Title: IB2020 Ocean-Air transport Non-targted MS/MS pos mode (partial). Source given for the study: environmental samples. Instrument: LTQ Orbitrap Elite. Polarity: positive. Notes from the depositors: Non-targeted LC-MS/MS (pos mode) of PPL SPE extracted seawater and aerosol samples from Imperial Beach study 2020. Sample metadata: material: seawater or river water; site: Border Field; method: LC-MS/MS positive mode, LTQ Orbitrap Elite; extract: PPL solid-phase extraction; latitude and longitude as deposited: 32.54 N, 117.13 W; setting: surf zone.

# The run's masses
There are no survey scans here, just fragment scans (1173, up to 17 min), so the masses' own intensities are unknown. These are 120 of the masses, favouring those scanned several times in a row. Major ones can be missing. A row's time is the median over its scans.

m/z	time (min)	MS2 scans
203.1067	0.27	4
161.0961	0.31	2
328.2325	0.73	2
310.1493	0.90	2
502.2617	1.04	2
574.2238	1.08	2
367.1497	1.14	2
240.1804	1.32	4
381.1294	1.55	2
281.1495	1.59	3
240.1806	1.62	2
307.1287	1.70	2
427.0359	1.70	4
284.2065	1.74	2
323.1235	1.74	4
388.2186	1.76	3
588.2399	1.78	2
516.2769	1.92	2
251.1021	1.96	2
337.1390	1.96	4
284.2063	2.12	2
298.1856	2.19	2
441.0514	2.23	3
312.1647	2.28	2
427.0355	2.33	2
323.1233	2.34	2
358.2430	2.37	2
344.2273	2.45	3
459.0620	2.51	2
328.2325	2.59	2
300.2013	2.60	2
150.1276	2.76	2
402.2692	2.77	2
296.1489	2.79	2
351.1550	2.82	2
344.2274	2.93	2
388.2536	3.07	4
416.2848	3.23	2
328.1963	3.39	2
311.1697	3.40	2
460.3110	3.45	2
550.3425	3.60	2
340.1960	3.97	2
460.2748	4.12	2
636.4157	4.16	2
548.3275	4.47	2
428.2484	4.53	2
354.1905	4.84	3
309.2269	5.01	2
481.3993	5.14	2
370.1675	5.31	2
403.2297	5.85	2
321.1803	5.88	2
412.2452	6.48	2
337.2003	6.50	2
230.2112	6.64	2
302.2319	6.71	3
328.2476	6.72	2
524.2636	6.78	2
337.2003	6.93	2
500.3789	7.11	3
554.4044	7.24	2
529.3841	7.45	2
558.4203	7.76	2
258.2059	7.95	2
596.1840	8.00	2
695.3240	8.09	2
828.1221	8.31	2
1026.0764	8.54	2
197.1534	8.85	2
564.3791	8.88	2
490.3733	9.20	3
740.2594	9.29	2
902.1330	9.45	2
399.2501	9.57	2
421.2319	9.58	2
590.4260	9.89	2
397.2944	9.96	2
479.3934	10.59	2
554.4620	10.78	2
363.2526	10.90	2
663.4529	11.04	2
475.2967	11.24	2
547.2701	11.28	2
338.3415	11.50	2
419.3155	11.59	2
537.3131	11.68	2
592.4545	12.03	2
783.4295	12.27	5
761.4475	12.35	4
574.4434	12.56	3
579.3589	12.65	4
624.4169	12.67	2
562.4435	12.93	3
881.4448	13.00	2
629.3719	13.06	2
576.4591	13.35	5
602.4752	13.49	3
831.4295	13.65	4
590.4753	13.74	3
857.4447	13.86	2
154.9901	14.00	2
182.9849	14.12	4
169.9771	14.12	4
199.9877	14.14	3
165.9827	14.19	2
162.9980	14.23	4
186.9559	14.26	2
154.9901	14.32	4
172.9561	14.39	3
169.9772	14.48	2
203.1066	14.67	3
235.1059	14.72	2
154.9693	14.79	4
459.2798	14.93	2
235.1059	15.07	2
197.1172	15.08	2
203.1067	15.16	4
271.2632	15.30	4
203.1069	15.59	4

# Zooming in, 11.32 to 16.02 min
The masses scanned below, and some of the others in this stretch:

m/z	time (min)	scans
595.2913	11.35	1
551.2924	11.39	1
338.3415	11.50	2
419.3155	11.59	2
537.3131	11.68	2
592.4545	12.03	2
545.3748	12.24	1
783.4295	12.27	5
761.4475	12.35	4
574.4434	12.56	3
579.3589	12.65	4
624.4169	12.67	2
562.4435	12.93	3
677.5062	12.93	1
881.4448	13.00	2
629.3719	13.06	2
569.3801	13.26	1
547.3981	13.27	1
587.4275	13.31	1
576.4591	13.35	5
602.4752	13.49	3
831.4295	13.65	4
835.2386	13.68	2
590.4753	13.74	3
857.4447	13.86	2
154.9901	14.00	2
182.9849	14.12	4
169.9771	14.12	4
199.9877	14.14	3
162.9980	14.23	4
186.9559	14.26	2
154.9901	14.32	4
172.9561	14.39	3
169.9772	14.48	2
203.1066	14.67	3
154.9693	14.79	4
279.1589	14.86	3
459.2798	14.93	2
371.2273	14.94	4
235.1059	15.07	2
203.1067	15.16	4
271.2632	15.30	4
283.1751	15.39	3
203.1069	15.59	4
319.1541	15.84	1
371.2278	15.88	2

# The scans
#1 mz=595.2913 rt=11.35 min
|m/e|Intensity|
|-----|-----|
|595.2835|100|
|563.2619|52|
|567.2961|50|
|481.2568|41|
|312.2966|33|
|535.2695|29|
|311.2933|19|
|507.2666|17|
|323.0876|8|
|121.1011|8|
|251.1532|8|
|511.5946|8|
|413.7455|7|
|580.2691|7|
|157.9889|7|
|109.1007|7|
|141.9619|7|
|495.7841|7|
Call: Losses from the precursor: C2H4O2 to 535.2695. Fragments with one fitting formula: 121.1011 C9H13+, 109.1007 C8H13+.

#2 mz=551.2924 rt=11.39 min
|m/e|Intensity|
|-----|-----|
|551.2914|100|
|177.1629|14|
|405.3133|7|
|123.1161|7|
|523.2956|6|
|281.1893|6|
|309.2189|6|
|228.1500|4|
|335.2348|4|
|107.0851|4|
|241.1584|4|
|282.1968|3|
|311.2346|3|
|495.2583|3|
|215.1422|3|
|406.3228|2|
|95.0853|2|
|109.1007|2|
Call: Losses from the precursor: CO to 523.2956. Fragments with one fitting formula: 123.1161 C9H15+, 109.1007 C8H13+, 107.0851 C8H11+, 95.0853 C7H11+.

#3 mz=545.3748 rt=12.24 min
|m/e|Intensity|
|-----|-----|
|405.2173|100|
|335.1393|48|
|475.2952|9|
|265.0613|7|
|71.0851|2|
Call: Ion C33H54O4P+, likely [M+H]+ of C33H53O4P; structure open. Confidence 0.85.
Chance of each structure for C33H53O4P [M+H]+: CCC(C)(C)c1ccc(OP(=O)(OC)Oc2ccc(C(C)(C)CC)cc2C(C)(C)CC)c(C(C)(C)CC)c1 (in silico), p=0.17 | other, p=0.83
Peaks: m/z 475.2952 C28H44O4P+ (loss of C5H10) | m/z 405.2173 C23H34O4P+ (loss of C10H20) | m/z 335.1393 C18H24O4P+ | m/z 265.0613 C13H14O4P+

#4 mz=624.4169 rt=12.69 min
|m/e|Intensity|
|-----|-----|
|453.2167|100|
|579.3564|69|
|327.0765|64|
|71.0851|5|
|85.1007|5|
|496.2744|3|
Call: Ion formula probably C38H59NO4P+. This ion alone may not settle the call. Confidence 0.57.
Peaks: m/z 579.3564 C36H52O4P+ (loss of C2H7N) | m/z 453.2167 C27H34O4P+ (loss of C11H25N) | m/z 327.0765 C18H16O4P+ | m/z 85.1007 C6H13+ | m/z 71.0851 C5H11+

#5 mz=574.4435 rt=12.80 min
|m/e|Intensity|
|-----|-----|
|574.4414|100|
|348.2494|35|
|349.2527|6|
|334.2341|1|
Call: Tentatively CCCCC=CCCCCCCCC(=O)OC(CCCCCCCC)CCCCCCCC(=O)NCC(=O)O or a related isomer (C33H61NO5, [M+Na]+). Confidence 0.52. Class: Carboxylic acids and derivatives.
Chance of each structure for C33H61NO5 [M+Na]+: CCCCC=CCCCCCCCC(=O)OC(CCCCCCCC)CCCCCCCC(=O)NCC(=O)O, p=0.20 | CC(C)CCCCCCC=CCCC(=O)OC(CCCCCCCCCCCC(C)C)CC(=O)NCC(=O)O (in silico), p=0.08 | other, p=0.72
Peaks: m/z 574.4414 precursor | m/z 348.2494 C19H35NNaO3+

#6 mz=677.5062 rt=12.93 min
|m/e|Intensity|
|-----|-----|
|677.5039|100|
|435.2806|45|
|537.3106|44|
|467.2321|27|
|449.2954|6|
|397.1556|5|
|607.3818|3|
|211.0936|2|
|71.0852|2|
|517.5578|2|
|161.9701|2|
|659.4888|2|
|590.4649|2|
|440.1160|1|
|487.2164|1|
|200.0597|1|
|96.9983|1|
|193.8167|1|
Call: Ion formula C37H70N2NaO7+; adduct and structure open. A better scan would help confirm this.

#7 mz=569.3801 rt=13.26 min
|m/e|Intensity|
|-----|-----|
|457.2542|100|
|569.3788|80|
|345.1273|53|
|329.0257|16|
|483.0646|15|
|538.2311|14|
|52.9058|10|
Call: [M+Na]+ of C33H54O6; probably Tris(2-ethylhexyl)trimellitate, CCCCC(CC)COC(=O)c1ccc(C(=O)OCC(CC)CCCC)c(C(=O)OCC(CC)CCCC)c1 or a near isomer.

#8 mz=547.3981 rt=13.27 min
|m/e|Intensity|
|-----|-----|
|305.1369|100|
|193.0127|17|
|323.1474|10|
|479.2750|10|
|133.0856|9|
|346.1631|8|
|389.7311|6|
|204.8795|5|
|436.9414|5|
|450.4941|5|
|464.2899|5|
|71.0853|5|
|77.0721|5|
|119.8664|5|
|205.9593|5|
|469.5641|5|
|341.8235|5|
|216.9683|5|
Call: Elutes with scan 7, and the two masses fit one molecule, C33H54O6, as [M+Na]+ there and [M+H]+ here. That would make the ion C33H55O6+.
Peaks: m/z 323.1474 C17H23O6+ | m/z 305.1369 C17H21O5+ | m/z 193.0127 C9H5O5+ | m/z 71.0853 C5H11+

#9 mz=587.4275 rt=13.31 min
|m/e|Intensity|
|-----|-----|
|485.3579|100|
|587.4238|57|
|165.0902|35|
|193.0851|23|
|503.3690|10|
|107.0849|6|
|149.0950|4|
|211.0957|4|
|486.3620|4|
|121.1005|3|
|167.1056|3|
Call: Ion C34H60NaO6+, likely [M+Na]+ of C34H60O6; structure open. Confidence 0.76.
Peaks: m/z 587.4238 precursor | m/z 503.3690 C29H52NaO5+ (loss of C5H8O) | m/z 485.3579 C29H50NaO4+ (loss of C5H10O2) | m/z 211.0957 C11H15O4+ | m/z 193.0851 C11H13O3+ | m/z 165.0902 C10H13O2+ | m/z 149.0950 C10H13O+ | m/z 107.0849 C8H11+

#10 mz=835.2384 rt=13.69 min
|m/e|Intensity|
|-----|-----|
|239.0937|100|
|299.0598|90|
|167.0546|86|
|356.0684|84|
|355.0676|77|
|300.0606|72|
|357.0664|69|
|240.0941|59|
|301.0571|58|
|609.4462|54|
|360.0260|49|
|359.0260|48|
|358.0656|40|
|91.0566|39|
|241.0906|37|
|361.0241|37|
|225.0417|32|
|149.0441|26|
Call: Fragments with one fitting formula: 149.0441 C5H9O5+.

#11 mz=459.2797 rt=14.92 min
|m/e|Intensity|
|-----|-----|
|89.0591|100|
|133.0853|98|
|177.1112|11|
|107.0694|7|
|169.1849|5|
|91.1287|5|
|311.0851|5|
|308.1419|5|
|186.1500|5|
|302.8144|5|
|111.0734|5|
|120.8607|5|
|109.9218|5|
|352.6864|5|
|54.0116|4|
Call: [M+H]+ of C20H42O11; probably decaethylene glycol, OCCOCCOCCOCCOCCOCCOCCOCCOCCOCCO or a near isomer. Confidence 0.85.
Chance of each structure for C20H42O11 [M+H]+: decaethylene glycol, OCCOCCOCCOCCOCCOCCOCCOCCOCCOCCO, p=0.44 | other, p=0.56
Peaks: m/z 177.1112 C8H17O4+ | m/z 133.0853 C6H13O3+ | m/z 107.0694 C4H11O3+ | m/z 89.0591 C4H9O2+

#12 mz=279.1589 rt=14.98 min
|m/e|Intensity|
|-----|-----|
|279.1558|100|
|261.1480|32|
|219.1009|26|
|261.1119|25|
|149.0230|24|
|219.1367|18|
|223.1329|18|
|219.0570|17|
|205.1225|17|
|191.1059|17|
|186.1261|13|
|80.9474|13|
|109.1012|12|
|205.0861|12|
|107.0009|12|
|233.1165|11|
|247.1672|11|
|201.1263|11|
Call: Ion formula C16H23O4+; adduct and structure open.

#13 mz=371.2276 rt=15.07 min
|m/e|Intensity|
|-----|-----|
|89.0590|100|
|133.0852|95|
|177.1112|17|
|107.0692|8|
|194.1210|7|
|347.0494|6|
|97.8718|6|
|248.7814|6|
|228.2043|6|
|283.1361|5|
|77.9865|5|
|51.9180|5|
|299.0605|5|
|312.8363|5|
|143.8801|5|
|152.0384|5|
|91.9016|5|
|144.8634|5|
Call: [M+H]+ of C16H34O9; best candidate, uncertain: Octaethylene glycol, OCCOCCOCCOCCOCCOCCOCCOCCO. A better scan would help confirm this. Confidence 0.57.
Chance of each structure for C16H34O9 [M+H]+: Octaethylene glycol, OCCOCCOCCOCCOCCOCCOCCOCCO, p=0.57 | other, p=0.43
Peaks: m/z 177.1112 C8H17O4+ (loss of C8H18O5) | m/z 133.0852 C6H13O3+ | m/z 107.0692 C4H11O3+ | m/z 89.0590 C4H9O2+

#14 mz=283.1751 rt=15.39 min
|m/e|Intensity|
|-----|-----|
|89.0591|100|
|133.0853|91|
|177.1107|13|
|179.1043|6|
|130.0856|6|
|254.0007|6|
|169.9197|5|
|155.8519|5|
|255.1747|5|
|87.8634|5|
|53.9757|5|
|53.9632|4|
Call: Formula candidates: C12H27O7+ 0.50. Fragments with one fitting formula: 133.0853 C6H13O3+, 130.0856 C6H12NO2+, 89.0591 C4H9O2+. Often a marker: 133.0853 (polyethylene glycol unit), 89.0591 (polyethylene glycol unit); isomers are possible.

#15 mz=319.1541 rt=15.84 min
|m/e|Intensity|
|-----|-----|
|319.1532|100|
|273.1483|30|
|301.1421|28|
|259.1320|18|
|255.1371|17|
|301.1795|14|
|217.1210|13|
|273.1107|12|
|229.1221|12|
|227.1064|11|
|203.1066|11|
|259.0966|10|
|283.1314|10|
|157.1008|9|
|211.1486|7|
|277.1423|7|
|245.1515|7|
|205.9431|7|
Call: Ion C18H23O5+, likely [M+H]+ of C18H22O5; structure open. Confidence 0.70.
Chance of each structure for C18H22O5 [M+H]+: CCc1oc(=O)cc2c1CC1OC(=O)C3(C)CCC(O)C2(C)C13, p=0.16 | Eurycolactone D, CC1CC(=O)C2(C)C1=CC(=O)C1(C)C3C(=O)OC(C3C)C(O)C21, p=0.06 | other, p=0.78
Peaks: m/z 319.1532 precursor | m/z 301.1421 C18H21O4+ (loss of H2O) | m/z 283.1314 C18H19O3+ (loss of 2 H2O) | m/z 277.1423 C16H21O4+ (loss of C2H2O) | m/z 273.1107 C16H17O4+ (loss of C2H6O) | m/z 259.1320 C16H19O3+ (loss of C2H4O2) | m/z 255.1371 C17H19O2+ (loss of CH2O2 + H2O) | m/z 245.1515 C16H21O2+ (loss of C2H2O3) | m/z 229.1221 C15H17O2+ (loss of C3H6O3) | m/z 227.1064 C15H15O2+ (loss of C3H8O3) | m/z 217.1210 C14H17O2+ (loss of C4H6O3) | m/z 203.1066 C13H15O2+ (loss of C5H8O3) | m/z 157.1008 C12H13+ (loss of C6H10O5)

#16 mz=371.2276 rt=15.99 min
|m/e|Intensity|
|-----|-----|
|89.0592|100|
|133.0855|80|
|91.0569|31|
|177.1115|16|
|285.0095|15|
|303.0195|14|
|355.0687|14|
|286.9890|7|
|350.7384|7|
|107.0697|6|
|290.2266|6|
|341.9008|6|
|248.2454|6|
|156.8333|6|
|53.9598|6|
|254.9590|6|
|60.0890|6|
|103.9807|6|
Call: Ion formula probably C16H35O9+. A better scan would help confirm this. Confidence 0.88.
Peaks: m/z 177.1115 C8H17O4+ (loss of C8H18O5) | m/z 133.0855 C6H13O3+ | m/z 107.0697 C4H11O3+ | m/z 89.0592 C4H9O2+

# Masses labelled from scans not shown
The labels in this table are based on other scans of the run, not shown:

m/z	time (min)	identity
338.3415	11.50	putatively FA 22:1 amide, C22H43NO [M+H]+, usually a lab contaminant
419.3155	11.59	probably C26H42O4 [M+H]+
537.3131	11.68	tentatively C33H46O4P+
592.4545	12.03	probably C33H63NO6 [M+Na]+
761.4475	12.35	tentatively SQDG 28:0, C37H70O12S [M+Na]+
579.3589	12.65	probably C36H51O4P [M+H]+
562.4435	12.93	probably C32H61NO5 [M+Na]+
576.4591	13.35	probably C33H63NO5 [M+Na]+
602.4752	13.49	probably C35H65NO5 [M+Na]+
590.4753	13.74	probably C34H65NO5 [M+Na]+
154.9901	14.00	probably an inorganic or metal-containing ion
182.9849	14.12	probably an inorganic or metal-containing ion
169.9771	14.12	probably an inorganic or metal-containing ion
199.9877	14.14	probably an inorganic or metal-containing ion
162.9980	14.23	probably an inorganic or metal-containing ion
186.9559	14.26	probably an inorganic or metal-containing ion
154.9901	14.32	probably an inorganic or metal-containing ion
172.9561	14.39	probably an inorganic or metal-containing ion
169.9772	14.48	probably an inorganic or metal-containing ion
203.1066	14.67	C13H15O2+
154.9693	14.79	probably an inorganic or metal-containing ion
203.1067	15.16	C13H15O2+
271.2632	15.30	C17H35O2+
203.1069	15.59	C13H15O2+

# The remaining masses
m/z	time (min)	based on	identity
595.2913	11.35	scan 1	unknown
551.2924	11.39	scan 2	unknown
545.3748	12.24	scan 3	probably C33H53O4P [M+H]+
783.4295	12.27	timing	probably [M+2Na-H]+ of the molecule that gives 761.4475 (tentatively SQDG 28:0)
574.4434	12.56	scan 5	tentatively CCCCC=CCCCCCCCC(=O)OC(CCCCCCCC)CCCCCCCC(=O)NCC(=O)O or an isomer, C33H61NO5 [M+Na]+
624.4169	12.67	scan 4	tentatively C38H59NO4P+
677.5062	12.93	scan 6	probably C37H70N2NaO7+
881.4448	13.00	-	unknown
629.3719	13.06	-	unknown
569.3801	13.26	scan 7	likely Tris(2-ethylhexyl)trimellitate or an isomer, C33H54O6 [M+Na]+, usually a lab contaminant
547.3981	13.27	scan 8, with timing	probably [M+H]+ of the molecule that gives 569.3801 (likely Tris(2-ethylhexyl)trimellitate or an isomer), usually a lab contaminant
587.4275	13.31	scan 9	probably C34H60O6 [M+Na]+
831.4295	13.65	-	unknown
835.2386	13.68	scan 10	unknown
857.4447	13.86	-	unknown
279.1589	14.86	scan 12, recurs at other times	probably C16H23O4+ (perhaps background, or a peak's tail)
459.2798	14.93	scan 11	likely decaethylene glycol or an isomer, C20H42O11 [M+H]+, usually a lab contaminant
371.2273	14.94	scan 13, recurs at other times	tentatively Octaethylene glycol, C16H34O9 [M+H]+, usually a lab contaminant (perhaps background, or a peak's tail)
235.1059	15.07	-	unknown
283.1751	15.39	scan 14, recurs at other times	unknown (perhaps background, or a peak's tail)
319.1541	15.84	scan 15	probably C18H22O5 [M+H]+
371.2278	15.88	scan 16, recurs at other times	tentatively C16H35O9+ (perhaps background, or a peak's tail)

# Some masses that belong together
- At 12.35 min, 2 masses probably come from one molecule, tentatively SQDG 28:0 (C37H70O12S): 761.4475 [M+Na]+ and 783.4295 [M+2Na-H]+.
- At 13.26 min, 2 masses probably come from one molecule, likely Tris(2-ethylhexyl)trimellitate or an isomer (C33H54O6), usually a lab contaminant: 569.3801 [M+Na]+ and 547.3981 [M+H]+.